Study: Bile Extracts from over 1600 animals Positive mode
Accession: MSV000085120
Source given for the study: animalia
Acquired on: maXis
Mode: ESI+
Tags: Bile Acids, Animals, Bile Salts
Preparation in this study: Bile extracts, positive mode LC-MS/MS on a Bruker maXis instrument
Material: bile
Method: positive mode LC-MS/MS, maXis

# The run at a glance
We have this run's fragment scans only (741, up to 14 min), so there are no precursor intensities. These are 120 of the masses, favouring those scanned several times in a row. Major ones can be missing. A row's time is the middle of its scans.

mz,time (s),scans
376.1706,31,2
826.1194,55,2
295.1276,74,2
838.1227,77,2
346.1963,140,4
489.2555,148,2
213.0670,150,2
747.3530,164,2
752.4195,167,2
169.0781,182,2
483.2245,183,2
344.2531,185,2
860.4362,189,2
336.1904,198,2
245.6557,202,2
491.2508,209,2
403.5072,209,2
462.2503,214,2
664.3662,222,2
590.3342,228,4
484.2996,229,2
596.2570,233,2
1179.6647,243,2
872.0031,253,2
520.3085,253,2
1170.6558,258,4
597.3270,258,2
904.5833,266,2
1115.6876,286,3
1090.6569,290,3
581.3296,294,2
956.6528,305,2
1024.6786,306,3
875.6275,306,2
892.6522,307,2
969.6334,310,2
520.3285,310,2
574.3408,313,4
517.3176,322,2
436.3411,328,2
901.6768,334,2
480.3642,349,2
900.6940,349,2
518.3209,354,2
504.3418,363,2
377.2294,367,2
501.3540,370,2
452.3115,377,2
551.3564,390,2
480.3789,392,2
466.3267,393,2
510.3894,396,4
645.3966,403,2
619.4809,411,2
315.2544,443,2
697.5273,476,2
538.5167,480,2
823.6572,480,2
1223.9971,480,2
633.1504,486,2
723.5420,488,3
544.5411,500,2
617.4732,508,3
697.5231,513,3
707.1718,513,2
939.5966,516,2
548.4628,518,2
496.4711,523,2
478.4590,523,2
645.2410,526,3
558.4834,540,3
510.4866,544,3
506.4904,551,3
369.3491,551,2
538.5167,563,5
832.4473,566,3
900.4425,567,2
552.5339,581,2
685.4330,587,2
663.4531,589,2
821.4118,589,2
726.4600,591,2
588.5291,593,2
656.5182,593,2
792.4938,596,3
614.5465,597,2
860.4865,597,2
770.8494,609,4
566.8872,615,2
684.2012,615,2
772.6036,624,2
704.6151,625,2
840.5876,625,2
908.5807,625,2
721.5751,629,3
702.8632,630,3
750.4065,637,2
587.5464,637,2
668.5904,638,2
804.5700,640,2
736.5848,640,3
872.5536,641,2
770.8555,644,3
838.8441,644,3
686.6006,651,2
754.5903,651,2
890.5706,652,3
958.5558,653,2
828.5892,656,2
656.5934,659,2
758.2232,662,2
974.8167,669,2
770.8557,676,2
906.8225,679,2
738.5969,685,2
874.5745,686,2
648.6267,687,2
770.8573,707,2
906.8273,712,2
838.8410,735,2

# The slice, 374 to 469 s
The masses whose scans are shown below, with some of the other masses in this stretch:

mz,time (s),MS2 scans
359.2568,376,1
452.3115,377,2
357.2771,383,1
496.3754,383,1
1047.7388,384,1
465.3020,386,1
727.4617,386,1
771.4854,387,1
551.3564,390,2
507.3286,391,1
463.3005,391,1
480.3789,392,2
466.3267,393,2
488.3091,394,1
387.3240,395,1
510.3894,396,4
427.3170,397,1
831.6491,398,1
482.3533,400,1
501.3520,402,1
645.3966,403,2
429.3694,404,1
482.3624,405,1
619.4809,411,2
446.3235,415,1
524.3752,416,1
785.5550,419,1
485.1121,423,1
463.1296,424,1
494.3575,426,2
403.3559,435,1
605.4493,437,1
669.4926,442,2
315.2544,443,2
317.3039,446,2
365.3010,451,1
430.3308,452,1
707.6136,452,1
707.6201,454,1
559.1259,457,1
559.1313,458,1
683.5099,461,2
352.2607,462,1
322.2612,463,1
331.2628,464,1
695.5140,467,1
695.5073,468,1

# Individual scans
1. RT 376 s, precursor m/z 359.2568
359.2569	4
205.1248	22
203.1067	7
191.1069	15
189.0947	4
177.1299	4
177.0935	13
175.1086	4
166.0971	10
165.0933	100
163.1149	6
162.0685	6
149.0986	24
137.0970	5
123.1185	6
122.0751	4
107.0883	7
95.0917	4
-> Best ion formula, uncertain: C23H35O3+.
Peak assignments:
- 123.1185 C9H15+
- 137.0970 C9H13O+
- 165.0933 C10H13O2+ (C13H22O lost)
- 177.0935 C11H13O2+ (C12H22O lost)
- 177.1299 C12H17O+ (C11H18O2 lost)
- 191.1069 C12H15O2+ (C11H20O lost)
- 203.1067 C13H15O2+ (C10H20O lost)
- 205.1248 C13H17O2+ (C10H18O lost)
- 359.2569 precursor
Chance of each structure for C23H34O3 [M+H]+:
- 15% Cc1c(C)c2c(c(C)c1O)CCC(C)(C1CC(C(C)(C)C)CCC1=O)O2
- 3% CCCC(C)CCCC1(C)CCc2c(C)c(OC=C=O)c(C)c(C)c2O1
- 82% other

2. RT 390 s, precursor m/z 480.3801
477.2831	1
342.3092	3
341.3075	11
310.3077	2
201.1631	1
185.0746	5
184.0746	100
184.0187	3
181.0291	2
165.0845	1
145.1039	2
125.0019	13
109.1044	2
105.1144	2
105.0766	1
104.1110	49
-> [M+H]+ of C25H54NO5P; a weak lead is 2-hydroxyicosyl 2-(trimethylazaniumyl)ethyl phosphate, CCCCCCCCCCCCCCCCCCC(O)COP(=O)([O-])OCC[N+](C)(C)C or something close to it.
Peak assignments:
- 125.0019 C2H6O4P+
Chance of each structure:
- 38% 2-hydroxyicosyl 2-(trimethylazaniumyl)ethyl phosphate, CCCCCCCCCCCCCCCCCCC(O)COP(=O)([O-])OCC[N+](C)(C)C as [M+H]+
- 6% CCCCCCCCCCCCCCCCOCC(CP(=O)(O)OCC[N+](C)(C)C)OC as [M+H]+
- 5% CCCCCCCCCCCCCCCCCC(CO)COP(=O)(O)OCC[N+](C)(C)C as [M+H]+
- 3% CC(C)CCCCCCCCCCCCCCC(CO)COP(=O)(O)OCC[N+](C)(C)C as [M+H]+
- 3% CCCCCCCCCCCCCCCCCC(COP(=O)([O-])OCC[N+](C)(C)C)OC as [M+H]+ (in silico)
- 45% other

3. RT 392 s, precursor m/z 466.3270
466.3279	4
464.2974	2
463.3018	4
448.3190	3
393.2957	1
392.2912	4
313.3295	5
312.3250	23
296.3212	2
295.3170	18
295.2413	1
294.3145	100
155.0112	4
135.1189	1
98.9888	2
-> C23H49NO6P+; most likely C23H48NO6P as [M+H]+. No structure assigned.
Peak assignments:
- 155.0112 C3H8O5P+
- 294.3145 C20H40N+ (C3H9O6P lost)
- 312.3250 C20H42NO+ (C3H7O5P lost)
- 392.2912 C20H43NO4P+ (C3H6O2 lost)
- 466.3279 precursor
Chance of each structure for C23H48NO6P [M+H]+:
- 9% CCCCCCCCC=CCCCCCCCCNCCOP(=O)(O)OCC(O)CO (in silico)
- 91% other

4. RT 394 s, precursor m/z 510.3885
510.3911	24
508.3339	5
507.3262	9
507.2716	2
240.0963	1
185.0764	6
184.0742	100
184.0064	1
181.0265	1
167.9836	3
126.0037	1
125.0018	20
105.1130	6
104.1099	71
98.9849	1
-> LPC O-18:0, C26H56NO6P, [M+H]+ (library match).
Peak assignments:
- 125.0018 C2H6O4P+
- 181.0265 C5H10O5P+
- 510.3911 precursor

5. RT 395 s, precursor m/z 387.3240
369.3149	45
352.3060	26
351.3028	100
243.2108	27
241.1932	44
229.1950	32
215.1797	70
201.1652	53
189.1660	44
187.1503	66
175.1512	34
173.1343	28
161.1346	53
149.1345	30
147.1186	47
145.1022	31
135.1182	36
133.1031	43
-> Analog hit: Trihydroxycoprostane | CC(C)CCCC(C)C1CCC2C3C(O)CC4CC(O)CCC4(C)C3CC(O)C12C | [M+H-H2O]+ | delta -16.0313 | -CH4. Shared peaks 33, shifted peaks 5. Ion formula C26H43O2+. Treat the relationship as a lead only.
Peak assignments:
- 133.1031 C10H13+
- 135.1182 C10H15+
- 145.1022 C11H13+
- 147.1186 C11H15+
- 149.1345 C11H17+
- 161.1346 C12H17+
- 173.1343 C13H17+
- 187.1503 C14H19+
- 189.1660 C14H21+ (C12H22O2 lost)
- 201.1652 C15H21+ (C11H22O2 lost)
- 215.1797 C16H23+ (C10H20O2 lost)
- 229.1950 C17H25+ (C9H18O2 lost)
- 241.1932 C18H25+ (C8H18O2 lost)
- 243.2108 C18H27+ (C8H16O2 lost)
- 351.3028 C26H39+ (2 H2O lost)
- 369.3149 C26H41O+ (H2O lost)

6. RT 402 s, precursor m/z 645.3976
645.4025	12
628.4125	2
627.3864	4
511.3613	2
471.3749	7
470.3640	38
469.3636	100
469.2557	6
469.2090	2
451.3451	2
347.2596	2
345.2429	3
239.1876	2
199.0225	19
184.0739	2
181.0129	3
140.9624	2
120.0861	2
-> C35H58NaO9+; most likely C35H58O9 as [M+Na]+. No structure assigned.
Peak assignments:
- 469.2557 C26H38NaO6+ (C9H20O3 lost)
- 469.3636 C29H50NaO3+ (C6H8O6 lost)
- 471.3749 C27H51O6+ (C8H7NaO3 lost)
- 645.4025 precursor

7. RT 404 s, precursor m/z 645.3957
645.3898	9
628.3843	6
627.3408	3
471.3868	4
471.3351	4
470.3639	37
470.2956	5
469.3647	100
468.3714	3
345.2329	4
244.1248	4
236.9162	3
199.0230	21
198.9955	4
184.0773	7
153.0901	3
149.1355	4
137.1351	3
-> C35H58NaO9+; most likely C35H58O9 as [M+Na]+. No structure assigned.
Peak assignments:
- 469.3647 C29H50NaO3+ (C6H8O6 lost)

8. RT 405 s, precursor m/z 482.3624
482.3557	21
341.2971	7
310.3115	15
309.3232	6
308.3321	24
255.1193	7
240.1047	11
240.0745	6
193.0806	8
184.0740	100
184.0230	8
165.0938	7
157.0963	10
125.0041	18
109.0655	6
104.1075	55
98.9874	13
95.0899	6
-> Best ion formula, uncertain: C24H53NO6P+. A better scan would help confirm this.
Peak assignments:
- 104.1075 C5H14NO+
- 109.0655 C7H9O+
- 184.0740 C5H15NO4P+
- 308.3321 C21H42N+
- 310.3115 C20H40NO+

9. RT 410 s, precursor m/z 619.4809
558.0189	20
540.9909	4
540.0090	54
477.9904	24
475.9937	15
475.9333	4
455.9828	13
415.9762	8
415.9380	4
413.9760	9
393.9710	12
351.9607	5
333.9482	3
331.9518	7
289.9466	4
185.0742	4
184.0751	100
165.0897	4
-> SM 28:1;O2, C33H67N2O6P, [M+H]+; sphingomyelin by its class-specific fragments.

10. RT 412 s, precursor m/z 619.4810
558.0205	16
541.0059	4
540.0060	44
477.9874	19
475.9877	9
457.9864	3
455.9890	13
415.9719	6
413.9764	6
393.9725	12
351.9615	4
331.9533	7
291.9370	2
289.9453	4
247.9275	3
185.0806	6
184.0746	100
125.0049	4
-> Level 3: SM 28:1;O2 | C33H67N2O6P | [M+H]+.

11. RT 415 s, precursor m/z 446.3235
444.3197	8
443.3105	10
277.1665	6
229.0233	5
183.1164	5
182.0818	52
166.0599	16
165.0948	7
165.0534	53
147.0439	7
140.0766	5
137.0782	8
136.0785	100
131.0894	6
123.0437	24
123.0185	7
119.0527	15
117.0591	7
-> The ion is C27H44NO4+. A better scan would help confirm this. Much of the strong signal is not assigned to this ion.

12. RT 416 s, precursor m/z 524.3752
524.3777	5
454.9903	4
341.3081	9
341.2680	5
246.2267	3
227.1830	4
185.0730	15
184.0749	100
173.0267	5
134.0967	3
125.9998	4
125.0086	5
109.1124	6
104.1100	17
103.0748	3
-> The ion is C26H55NO7P+. Likely class: Glycerophospholipids. A better scan would help confirm this.
Peak assignments:
- 341.2680 C20H37O4+
- 341.3081 C21H41O3+ (C5H14NO4P lost)
- 524.3777 precursor

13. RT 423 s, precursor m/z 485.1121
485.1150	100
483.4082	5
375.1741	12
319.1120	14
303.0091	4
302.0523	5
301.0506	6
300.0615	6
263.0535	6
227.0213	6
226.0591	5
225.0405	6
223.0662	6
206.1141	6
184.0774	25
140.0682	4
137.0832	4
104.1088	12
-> The ion is C23H21F3N2NaO3S+. Another ion of the same compound would help confirm this.
Peak assignments:
- 104.1088 C5H14NO+
- 485.1150 precursor

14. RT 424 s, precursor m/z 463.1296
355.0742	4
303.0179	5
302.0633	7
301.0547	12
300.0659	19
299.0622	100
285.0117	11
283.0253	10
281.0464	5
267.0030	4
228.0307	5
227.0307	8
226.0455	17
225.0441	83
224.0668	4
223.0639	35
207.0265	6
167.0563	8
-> Likely siloxane background ion.

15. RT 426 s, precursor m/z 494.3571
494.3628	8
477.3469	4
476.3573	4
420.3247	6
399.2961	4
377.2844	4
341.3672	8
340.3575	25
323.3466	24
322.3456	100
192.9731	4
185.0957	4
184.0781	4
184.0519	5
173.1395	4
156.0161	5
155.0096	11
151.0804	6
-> C25H52NO6P, [M+H]+: LPE O-20:1 or an isomer (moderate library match).
Peak assignments:
- 155.0096 C3H8O5P+
- 322.3456 C22H44N+ (C3H9O6P lost)
- 340.3575 C22H46NO+ (C3H7O5P lost)
- 420.3247 C22H47NO4P+ (C3H6O2 lost)
- 494.3628 precursor

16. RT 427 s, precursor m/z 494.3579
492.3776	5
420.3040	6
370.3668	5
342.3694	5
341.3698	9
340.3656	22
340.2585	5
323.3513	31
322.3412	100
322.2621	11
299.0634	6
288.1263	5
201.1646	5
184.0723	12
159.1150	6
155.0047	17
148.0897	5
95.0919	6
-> Best ion formula, uncertain: C25H53NO6P+.

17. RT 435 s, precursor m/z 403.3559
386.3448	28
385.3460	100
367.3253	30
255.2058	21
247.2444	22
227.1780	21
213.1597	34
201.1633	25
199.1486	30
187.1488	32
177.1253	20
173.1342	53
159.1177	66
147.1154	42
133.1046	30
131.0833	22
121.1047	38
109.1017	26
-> The ion is C27H47O2+.
Peak assignments:
- 109.1017 C8H13+
- 147.1154 C11H15+
- 159.1177 C12H15+
- 173.1342 C13H17+
- 187.1488 C14H19+
- 199.1486 C15H19+
- 201.1633 C15H21+
- 247.2444 C18H31+ (C9H16O2 lost)
- 385.3460 C27H45O+ (H2O lost)
Chance of each structure for C27H46O2 [M+H]+:
- 23% 4beta-hydroxy-cholesterol (LMST01010014), CC(C)CCCC(C)C1CCC2C3CC=C4C(O)C(O)CCC4(C)C3CCC12C
- 10% 7alpha,8alpha-epoxy-5alpha-cholestan-3beta-ol, CC(C)CCCC(C)C1CCC2C1(C)CCC1C3(C)CCC(O)CC3CC3OC312
- 6% 20S-Hydroxycholesterol, CC(C)CCCC(C)(O)C1CCC2C3CC=C4CC(O)CCC4(C)C3CCC21C
- 4% 5Alpha-Cholestan-3Beta-Ol-6-One, CC(C)CCCC(C)C1CCC2C3CC(=O)C4CC(O)CCC4(C)C3CCC12C
- 57% other

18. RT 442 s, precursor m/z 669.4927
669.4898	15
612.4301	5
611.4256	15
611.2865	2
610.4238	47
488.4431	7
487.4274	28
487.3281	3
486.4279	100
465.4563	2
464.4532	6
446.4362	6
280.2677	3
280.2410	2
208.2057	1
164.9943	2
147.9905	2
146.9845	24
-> C35H71N2NaO6P+; most likely C35H71N2O6P as [M+Na]+. No structure assigned.
Peak assignments:
- 146.9845 C4H4O4P+
- 610.4238 C32H62NNaO6P+ (C3H9N lost)
- 669.4898 precursor

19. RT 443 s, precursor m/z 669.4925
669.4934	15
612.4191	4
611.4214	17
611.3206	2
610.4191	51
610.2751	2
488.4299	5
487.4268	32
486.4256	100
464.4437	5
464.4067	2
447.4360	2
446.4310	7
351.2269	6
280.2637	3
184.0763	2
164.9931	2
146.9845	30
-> C35H71N2NaO6P+; most likely C35H71N2O6P as [M+Na]+. No structure assigned.
Peak assignments:
- 146.9845 C4H4O4P+
- 446.4310 C28H57NNaO+
- 610.4191 C32H62NNaO6P+ (C3H9N lost)
- 669.4934 precursor

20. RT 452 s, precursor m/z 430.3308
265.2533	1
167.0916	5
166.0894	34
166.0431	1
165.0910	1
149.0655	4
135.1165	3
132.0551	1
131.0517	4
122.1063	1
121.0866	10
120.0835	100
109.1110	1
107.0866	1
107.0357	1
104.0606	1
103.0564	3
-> The ion is C27H44NO3+. A better scan would help confirm this. Much of the strong signal is not assigned to this ion.

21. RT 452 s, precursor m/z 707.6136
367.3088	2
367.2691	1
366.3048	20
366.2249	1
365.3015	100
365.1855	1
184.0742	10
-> The ion is C42H84NaO6+.
Peak assignments:
- 365.3015 C21H42NaO3+

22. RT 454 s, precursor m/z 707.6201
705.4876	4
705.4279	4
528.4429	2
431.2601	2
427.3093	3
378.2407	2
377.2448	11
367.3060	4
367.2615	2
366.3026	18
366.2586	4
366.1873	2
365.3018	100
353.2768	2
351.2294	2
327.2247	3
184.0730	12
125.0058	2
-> The ion is C42H84NaO6+.
Peak assignments:
- 365.3018 C21H42NaO3+

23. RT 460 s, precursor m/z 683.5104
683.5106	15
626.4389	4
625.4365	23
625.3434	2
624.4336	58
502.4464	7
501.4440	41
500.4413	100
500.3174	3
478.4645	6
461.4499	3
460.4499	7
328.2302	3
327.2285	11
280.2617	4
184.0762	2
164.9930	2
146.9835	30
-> C36H73N2NaO6P+; most likely C36H73N2O6P as [M+Na]+. No structure assigned.
Peak assignments:
- 624.4336 C33H64NNaO6P+ (C3H9N lost)
- 683.5106 precursor

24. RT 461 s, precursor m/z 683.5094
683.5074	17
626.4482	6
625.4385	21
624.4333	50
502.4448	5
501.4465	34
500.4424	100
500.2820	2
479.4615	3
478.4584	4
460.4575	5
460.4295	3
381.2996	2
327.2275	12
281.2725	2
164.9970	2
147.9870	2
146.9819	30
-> C36H73N2NaO6P+; most likely C36H73N2O6P as [M+Na]+. No structure assigned.
Peak assignments:
- 460.4575 C31H58NO+
- 624.4333 C33H64NNaO6P+ (C3H9N lost)
- 626.4482 C33H66NNaO6P+ (C3H7N lost)
- 683.5074 precursor

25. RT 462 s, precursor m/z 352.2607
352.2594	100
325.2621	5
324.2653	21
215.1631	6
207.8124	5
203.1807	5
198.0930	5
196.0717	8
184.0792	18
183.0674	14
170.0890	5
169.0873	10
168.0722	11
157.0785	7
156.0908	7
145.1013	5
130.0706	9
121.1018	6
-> Precursor loses CO to 324.2653. No formula scored well. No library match.

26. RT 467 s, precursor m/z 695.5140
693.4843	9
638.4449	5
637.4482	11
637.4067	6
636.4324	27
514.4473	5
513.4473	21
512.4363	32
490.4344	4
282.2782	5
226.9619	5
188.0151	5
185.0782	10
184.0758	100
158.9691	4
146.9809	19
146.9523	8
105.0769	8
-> Best ion formula, uncertain: C37H73N2NaO6P+. A better scan would help confirm this.
Peak assignments:
- 282.2782 C18H36NO+
- 636.4324 C34H64NNaO6P+ (C3H9N lost)

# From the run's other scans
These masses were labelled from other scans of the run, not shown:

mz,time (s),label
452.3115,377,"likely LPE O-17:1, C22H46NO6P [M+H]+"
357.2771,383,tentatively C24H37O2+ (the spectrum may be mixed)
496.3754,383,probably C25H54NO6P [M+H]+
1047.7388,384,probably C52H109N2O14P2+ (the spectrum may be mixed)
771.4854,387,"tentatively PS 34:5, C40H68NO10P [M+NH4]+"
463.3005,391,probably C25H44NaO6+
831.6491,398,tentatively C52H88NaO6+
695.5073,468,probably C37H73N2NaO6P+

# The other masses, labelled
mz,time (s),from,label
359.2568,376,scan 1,tentatively C23H35O3+
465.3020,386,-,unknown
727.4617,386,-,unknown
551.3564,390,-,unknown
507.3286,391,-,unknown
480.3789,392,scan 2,"tentatively 2-hydroxyicosyl 2-(trimethylazaniumyl)ethyl phosphate or an isomer, C25H54NO5P [M+H]+"
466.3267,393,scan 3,probably C23H48NO6P [M+H]+
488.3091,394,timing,probably [M+Na]+ of the molecule that gives 466.3267 (C23H48NO6P)
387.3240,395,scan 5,C26H43O2+
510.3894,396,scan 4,"putatively LPC O-18:0, C26H56NO6P [M+H]+"
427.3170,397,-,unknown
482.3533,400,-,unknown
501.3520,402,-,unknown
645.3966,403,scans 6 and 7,probably C35H58O9 [M+Na]+
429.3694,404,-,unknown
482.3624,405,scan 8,tentatively C24H53NO6P+
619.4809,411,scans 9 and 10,"SM 28:1;O2, C33H67N2O6P [M+H]+"
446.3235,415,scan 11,probably C27H44NO4+ (the spectrum may be mixed)
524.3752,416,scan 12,probably C26H55NO7P+
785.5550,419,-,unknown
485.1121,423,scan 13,probably C23H21F3N2NaO3S+
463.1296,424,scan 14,probably a siloxane background ion
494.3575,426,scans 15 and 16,"tentatively LPE O-20:1 or an isomer, C25H52NO6P [M+H]+"
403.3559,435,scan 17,C27H47O2+
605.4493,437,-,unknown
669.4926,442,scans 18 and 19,probably C35H71N2O6P [M+Na]+
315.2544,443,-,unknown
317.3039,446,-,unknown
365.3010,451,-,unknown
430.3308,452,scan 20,probably C27H44NO3+ (the spectrum may be mixed)
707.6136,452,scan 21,C42H84NaO6+
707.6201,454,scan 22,C42H84NaO6+
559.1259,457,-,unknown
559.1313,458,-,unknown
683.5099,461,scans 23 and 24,probably C36H73N2O6P [M+Na]+
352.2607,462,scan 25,unknown
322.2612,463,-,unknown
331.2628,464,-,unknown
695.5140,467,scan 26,tentatively C37H73N2NaO6P+

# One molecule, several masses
- At 393 s, 2 masses probably come from one molecule, C23H48NO6P: 466.3267 [M+H]+ and 488.3091 [M+Na]+.